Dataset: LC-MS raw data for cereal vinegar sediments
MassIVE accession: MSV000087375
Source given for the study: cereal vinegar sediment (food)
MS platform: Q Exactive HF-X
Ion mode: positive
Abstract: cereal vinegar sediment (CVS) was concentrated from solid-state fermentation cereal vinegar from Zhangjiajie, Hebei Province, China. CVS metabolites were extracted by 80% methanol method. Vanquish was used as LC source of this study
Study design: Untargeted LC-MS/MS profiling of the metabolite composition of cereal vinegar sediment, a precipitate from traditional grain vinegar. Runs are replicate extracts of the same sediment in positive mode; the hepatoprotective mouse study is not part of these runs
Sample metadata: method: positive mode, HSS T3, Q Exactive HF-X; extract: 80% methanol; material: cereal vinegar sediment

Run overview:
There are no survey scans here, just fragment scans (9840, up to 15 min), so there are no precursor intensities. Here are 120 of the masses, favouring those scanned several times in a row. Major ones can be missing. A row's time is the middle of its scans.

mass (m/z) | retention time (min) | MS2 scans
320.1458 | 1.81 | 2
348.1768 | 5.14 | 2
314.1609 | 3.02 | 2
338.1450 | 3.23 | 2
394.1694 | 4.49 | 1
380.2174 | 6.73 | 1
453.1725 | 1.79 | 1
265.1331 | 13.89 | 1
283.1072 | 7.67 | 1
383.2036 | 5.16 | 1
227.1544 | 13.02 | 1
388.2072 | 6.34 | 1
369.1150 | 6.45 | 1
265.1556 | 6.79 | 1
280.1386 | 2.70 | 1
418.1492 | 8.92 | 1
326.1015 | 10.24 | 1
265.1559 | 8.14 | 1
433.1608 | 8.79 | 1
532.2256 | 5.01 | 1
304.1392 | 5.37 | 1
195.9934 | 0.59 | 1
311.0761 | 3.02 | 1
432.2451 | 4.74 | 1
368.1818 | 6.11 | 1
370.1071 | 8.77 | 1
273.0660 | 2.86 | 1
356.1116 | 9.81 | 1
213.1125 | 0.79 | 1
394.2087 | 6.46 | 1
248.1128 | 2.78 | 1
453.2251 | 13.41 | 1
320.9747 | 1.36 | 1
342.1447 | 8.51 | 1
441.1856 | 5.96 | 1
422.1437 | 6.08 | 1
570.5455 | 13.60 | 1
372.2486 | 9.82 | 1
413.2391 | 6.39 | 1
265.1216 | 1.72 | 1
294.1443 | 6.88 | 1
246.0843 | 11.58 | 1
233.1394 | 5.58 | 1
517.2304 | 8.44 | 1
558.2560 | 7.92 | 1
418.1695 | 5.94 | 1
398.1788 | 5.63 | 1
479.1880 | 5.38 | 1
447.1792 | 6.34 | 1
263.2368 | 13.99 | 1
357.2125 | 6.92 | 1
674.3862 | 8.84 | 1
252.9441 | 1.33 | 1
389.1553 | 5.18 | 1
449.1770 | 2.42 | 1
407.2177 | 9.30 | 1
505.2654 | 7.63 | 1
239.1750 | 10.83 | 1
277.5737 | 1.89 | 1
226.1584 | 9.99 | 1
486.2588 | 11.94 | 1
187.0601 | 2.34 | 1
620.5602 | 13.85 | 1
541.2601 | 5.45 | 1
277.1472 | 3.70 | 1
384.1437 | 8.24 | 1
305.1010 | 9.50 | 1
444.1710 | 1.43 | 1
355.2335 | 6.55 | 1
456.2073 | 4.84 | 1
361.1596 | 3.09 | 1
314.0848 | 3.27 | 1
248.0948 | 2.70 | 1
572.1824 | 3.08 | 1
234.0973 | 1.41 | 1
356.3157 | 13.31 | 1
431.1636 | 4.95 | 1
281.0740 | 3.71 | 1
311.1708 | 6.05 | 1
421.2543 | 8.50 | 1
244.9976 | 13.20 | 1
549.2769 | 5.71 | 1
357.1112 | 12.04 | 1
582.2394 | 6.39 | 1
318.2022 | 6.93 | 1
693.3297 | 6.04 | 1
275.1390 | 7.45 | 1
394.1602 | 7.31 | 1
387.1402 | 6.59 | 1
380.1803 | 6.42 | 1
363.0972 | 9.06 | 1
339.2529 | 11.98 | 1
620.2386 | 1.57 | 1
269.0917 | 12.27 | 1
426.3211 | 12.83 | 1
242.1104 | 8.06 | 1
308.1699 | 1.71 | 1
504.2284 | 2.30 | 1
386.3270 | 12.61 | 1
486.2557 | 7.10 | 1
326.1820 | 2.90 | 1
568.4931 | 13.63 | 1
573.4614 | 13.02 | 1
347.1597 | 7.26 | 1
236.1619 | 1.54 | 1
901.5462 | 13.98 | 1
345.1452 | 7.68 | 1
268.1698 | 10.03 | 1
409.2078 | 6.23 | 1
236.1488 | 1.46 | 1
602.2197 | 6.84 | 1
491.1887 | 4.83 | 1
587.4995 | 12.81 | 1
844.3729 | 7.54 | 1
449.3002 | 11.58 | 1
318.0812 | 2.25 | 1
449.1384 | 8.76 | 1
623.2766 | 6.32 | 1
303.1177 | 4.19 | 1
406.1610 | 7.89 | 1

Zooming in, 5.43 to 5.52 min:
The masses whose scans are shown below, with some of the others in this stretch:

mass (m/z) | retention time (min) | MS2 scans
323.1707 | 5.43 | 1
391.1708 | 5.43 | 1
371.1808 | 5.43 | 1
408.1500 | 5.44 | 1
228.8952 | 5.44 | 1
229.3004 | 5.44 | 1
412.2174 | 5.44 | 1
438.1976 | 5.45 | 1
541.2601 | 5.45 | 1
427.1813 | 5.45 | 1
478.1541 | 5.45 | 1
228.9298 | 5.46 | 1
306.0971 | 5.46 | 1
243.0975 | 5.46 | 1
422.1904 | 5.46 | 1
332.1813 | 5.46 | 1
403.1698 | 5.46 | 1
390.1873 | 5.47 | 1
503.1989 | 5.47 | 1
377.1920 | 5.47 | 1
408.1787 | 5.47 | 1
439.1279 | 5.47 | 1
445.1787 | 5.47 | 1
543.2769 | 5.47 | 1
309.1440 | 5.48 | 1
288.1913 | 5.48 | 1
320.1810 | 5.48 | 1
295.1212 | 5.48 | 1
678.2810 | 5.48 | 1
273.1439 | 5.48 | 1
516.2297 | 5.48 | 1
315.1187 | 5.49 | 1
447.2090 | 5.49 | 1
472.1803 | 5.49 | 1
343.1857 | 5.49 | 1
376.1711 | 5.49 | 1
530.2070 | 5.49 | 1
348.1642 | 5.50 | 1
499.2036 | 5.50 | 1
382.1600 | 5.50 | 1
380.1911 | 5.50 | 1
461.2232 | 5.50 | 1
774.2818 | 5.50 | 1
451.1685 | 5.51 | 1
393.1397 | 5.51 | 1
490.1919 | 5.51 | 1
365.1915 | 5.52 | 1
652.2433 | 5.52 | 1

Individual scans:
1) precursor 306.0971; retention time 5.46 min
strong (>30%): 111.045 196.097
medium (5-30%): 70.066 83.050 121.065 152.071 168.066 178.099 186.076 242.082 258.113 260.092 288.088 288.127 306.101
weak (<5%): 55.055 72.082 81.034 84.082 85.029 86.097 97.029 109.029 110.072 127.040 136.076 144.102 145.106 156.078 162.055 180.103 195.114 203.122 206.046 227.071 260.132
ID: Assigned ions: 121.065 C8H9O+, 111.045 C6H7O2+. The ion is C15H16NO6+. Confidence 0.99.

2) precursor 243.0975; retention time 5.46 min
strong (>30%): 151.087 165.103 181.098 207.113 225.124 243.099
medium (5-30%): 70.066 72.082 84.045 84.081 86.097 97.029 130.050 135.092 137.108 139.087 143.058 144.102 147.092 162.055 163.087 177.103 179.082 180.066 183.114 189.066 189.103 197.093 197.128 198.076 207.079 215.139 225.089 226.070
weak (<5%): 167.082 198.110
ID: Assigned product ions: 181.098 C9H13N2O2+, 165.103 C9H13N2O+, 151.087 C8H11N2O+. The ion is C10H15N2O5+. Confidence 0.99.

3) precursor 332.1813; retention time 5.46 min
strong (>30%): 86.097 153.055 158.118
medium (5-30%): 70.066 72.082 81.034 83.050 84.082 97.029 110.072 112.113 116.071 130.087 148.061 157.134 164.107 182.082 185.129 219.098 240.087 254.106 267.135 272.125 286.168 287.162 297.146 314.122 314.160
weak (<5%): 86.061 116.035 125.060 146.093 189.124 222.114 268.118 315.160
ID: Fragments: 158.118 C8H16NO2+, 153.055 C8H9O3+, 86.097 C5H12N+. C14H26N3O6+; most likely C14H25N3O6 as [M+H]+. No structure assigned. Confidence 0.99.

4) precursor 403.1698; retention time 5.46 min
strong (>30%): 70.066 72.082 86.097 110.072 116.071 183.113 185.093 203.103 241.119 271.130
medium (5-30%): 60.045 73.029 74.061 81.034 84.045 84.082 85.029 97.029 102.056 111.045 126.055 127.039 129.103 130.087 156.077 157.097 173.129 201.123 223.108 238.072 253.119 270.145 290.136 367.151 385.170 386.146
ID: Precursor loses 2 H2O to 367.151, C5H8O4 to 271.130, C6H10O5 to 241.119, C6H12O6 to 223.108. By mass alone: 116.071 C5H10NO2+, 110.072 C5H8N3+, 86.097 C5H12N+, 72.082 C4H10N+, 70.066 C4H8N+. Often a marker: 110.072 (histidine immonium), 86.097 (leucine or isoleucine immonium), 70.066 (proline immonium); isomers are possible. Ranked ion formulas (unconfirmed): C17H27N2O9+, score 0.38; C16H24N6NaO5+, score 0.12.

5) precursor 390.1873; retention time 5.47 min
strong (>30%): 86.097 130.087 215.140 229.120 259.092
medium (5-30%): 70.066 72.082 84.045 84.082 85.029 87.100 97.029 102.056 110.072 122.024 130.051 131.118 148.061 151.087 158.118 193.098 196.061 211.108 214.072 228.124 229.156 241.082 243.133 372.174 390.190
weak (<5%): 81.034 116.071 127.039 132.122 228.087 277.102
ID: Fragment formulas: 229.120 C10H17N2O4+, 215.140 C10H19N2O3+, 193.098 C10H13N2O2+, 151.087 C8H11N2O+, 130.087 C6H12NO2+, 86.097 C5H12N+. Best ion formula, uncertain: C16H28N3O8+. Confidence 0.53.

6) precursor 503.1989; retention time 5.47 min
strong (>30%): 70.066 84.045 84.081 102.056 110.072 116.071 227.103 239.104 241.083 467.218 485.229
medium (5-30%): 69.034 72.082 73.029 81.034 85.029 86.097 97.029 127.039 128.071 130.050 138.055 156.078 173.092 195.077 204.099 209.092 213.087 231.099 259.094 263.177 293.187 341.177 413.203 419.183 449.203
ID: By mass alone: 116.071 C5H10NO2+, 110.072 C5H8N3+, 102.056 C4H8NO2+, 84.045 C4H6NO+, 70.066 C4H8N+. Often a marker: 110.072 (histidine immonium), 84.045 (glutamate or glutamine fragment), 70.066 (proline immonium); isomers are possible.

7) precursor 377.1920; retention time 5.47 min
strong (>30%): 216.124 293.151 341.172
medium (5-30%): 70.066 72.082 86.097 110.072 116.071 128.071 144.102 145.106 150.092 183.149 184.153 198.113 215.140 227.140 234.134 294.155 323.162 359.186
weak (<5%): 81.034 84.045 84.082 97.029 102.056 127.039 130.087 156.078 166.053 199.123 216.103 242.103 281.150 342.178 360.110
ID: Precursor loses 2 H2O to 341.172, C6H10O5 to 215.140. Assigned product ions: 341.172 C16H25N2O6+, 293.151 C15H21N2O4+, 216.124 C10H18NO4+, 215.140 C10H19N2O3+. C16H29N2O8+; most likely C16H28N2O8 as [M+H]+. No structure assigned. Confidence 0.88. Likely class: Carboxylic acids and derivatives.
Candidates for C16H28N2O8 [M+H]+, with the chance of each:
CC(C)C(NCC(=O)C(O)C(O)C(O)CO)C(=O)N1CCCC1C(=O)O (in silico) (0.09)
CC(C)C(NCC1(O)OC(CO)C(O)C1O)C(=O)N1CCCC1C(=O)O (in silico) (0.05)
something else (0.86)

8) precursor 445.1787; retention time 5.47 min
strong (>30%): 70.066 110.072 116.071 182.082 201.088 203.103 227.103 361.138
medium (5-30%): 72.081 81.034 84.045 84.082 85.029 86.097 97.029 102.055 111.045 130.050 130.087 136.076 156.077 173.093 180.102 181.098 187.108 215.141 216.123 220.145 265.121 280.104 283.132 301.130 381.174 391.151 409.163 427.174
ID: Best ion formula, uncertain: C17H30N2NaO10+. Another ion of the same compound would help confirm this. Confidence 0.81.

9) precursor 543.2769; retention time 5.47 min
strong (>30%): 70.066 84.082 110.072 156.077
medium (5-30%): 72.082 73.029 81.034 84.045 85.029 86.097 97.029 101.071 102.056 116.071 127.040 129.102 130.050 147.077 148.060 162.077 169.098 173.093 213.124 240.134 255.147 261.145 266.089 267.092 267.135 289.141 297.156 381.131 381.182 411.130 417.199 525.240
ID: Best ion formula, uncertain: C23H39N6O9+. The call may need more than this one scan. Confidence 0.68.

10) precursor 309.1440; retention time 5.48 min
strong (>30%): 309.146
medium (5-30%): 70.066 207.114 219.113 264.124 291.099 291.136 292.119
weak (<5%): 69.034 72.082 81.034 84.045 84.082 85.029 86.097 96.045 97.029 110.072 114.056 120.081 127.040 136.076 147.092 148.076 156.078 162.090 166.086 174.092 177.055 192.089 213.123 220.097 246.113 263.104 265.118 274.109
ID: Fragment formulas: 292.119 C15H18NO5+, 219.113 C12H15N2O2+. Best ion formula, uncertain: C15H21N2O5+. Confidence 0.72.

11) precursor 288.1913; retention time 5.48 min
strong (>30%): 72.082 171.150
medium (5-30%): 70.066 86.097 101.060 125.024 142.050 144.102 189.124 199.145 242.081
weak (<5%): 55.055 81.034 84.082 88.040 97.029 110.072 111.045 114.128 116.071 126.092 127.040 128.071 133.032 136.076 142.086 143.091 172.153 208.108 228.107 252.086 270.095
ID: Assigned product ions: 189.124 C8H17N2O3+, 171.150 C9H19N2O+, 142.050 C6H8NO3+, 72.082 C4H10N+. C13H26N3O4+; most likely C13H25N3O4 as [M+H]+. No structure assigned. Confidence 0.99.

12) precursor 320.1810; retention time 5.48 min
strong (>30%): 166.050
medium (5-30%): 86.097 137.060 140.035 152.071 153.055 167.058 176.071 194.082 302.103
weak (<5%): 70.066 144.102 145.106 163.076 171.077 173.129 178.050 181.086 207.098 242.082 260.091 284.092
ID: By mass alone: 86.097 C5H12N+.

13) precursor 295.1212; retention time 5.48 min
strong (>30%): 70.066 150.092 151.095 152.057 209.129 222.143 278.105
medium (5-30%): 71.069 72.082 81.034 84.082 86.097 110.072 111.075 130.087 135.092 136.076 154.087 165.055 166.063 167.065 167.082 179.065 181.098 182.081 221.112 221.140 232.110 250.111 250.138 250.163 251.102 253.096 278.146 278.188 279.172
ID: By mass alone: 150.092 C9H12NO+, 110.072 C5H8N3+, 84.082 C5H10N+, 72.082 C4H10N+, 70.066 C4H8N+. Often a marker: 110.072 (histidine immonium), 84.082 (lysine or pipecolate immonium), 70.066 (proline immonium); isomers are possible.

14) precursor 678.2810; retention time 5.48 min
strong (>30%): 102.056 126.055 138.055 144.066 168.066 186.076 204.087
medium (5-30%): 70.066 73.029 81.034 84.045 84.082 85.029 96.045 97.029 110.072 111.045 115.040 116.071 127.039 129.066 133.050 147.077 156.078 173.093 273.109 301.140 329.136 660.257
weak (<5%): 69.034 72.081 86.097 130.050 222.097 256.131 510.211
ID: Fragment formulas: 204.087 C8H14NO5+, 186.076 C8H12NO4+, 168.066 C8H10NO3+, 144.066 C6H10NO3+, 138.055 C7H8NO2+, 126.055 C6H8NO2+. C27H44N5O15+; most likely C27H43N5O15 as [M+H]+. No structure assigned. Confidence 0.97.

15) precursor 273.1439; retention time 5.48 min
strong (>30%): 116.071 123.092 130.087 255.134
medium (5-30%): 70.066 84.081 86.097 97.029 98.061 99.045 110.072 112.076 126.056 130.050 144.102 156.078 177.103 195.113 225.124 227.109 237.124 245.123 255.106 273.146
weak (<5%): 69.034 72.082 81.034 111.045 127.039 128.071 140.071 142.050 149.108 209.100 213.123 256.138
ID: Precursor loses H2O to 255.134, 2 H2O to 237.124, C8H13NO5 to 70.066. C12H21N2O5+; most likely C12H20N2O5 as [M+H]+. No structure assigned. Confidence 0.83. Likely class: Carboxylic acids and derivatives.

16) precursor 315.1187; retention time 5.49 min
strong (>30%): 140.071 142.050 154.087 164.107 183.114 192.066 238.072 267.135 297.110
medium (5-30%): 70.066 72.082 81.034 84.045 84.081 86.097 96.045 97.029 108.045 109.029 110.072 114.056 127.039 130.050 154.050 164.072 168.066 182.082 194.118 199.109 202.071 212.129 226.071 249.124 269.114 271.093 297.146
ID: Precursor loses H2O to 297.110, CH2O2 to 269.114. Fragment formulas: 297.110 C13H17N2O6+, 238.072 C11H12NO5+, 164.107 C10H14NO+, 154.087 C8H12NO2+, 142.050 C6H8NO3+, 140.071 C7H10NO2+. The ion is C13H19N2O7+. Confidence 0.98.

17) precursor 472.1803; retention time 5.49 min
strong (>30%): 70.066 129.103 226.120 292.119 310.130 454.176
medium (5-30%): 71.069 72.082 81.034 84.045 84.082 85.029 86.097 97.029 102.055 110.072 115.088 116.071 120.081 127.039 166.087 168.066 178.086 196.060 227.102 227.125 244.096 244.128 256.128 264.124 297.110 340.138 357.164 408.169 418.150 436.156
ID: Precursor loses 3 H2O to 418.150, C6H10O5 to 310.130, C6H12O6 to 292.119. By mass alone: 129.103 C6H13N2O+, 110.072 C5H8N3+, 85.029 C4H5O2+, 84.082 C5H10N+, 72.082 C4H10N+. Often a marker: 110.072 (histidine immonium), 84.082 (lysine or pipecolate immonium); isomers are possible.

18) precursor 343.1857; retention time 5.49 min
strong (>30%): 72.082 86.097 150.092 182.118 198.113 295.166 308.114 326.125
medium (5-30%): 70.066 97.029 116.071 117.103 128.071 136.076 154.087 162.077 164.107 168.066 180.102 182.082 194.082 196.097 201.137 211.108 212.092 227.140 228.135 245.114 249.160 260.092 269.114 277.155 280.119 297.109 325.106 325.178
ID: Fragment formulas: 295.166 C15H23N2O4+, 150.092 C9H12NO+, 72.082 C4H10N+. Best ion formula, uncertain: C16H27N2O6+. Confidence 0.55.

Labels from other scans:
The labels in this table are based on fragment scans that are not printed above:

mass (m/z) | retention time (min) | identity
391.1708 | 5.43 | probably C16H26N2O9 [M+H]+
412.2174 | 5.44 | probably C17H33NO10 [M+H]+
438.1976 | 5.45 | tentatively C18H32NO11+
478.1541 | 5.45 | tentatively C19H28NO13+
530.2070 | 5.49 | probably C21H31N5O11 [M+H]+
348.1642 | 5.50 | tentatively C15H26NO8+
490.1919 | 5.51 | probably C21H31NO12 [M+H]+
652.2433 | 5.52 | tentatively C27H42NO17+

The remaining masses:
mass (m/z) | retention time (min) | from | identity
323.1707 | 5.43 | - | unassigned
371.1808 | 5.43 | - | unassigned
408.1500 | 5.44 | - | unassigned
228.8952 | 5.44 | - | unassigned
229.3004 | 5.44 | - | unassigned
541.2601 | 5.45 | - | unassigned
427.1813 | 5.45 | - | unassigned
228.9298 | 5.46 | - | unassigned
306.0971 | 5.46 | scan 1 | C15H16NO6+
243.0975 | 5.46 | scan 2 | C10H15N2O5+
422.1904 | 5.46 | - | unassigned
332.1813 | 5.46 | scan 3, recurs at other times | probably C14H25N3O6 [M+H]+ (perhaps background, or a peak's tail)
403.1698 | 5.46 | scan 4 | unassigned
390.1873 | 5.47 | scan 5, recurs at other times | tentatively C16H28N3O8+ (perhaps background, or a peak's tail)
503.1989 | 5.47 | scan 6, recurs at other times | unassigned (perhaps background, or a peak's tail)
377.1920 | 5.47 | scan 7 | probably C16H28N2O8 [M+H]+
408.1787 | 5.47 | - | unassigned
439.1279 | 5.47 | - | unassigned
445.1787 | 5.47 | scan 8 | tentatively C17H30N2NaO10+
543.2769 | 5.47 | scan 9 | tentatively C23H39N6O9+
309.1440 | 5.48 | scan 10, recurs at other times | tentatively C15H21N2O5+ (perhaps background, or a peak's tail)
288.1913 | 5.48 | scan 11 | probably C13H25N3O4 [M+H]+
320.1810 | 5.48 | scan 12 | unassigned
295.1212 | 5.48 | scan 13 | unassigned
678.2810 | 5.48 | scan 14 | probably C27H43N5O15 [M+H]+
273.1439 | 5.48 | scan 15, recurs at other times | probably C12H20N2O5 [M+H]+ (perhaps background, or a peak's tail)
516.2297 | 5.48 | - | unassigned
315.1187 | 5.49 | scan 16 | C13H19N2O7+
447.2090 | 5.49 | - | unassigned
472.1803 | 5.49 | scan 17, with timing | probably [M+H-H2O]+ of the molecule that gives 490.1919 (C21H31NO12)
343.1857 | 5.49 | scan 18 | tentatively C16H27N2O6+
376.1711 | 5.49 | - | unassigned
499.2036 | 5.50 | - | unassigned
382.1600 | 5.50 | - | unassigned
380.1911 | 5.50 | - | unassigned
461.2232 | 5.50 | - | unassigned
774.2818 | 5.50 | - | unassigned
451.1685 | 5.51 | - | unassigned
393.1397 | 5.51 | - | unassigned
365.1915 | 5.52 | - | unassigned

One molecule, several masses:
- At 5.51 min, 2 masses probably come from one molecule, C21H31NO12: 490.1919 [M+H]+ and 472.1803 [M+H-H2O]+.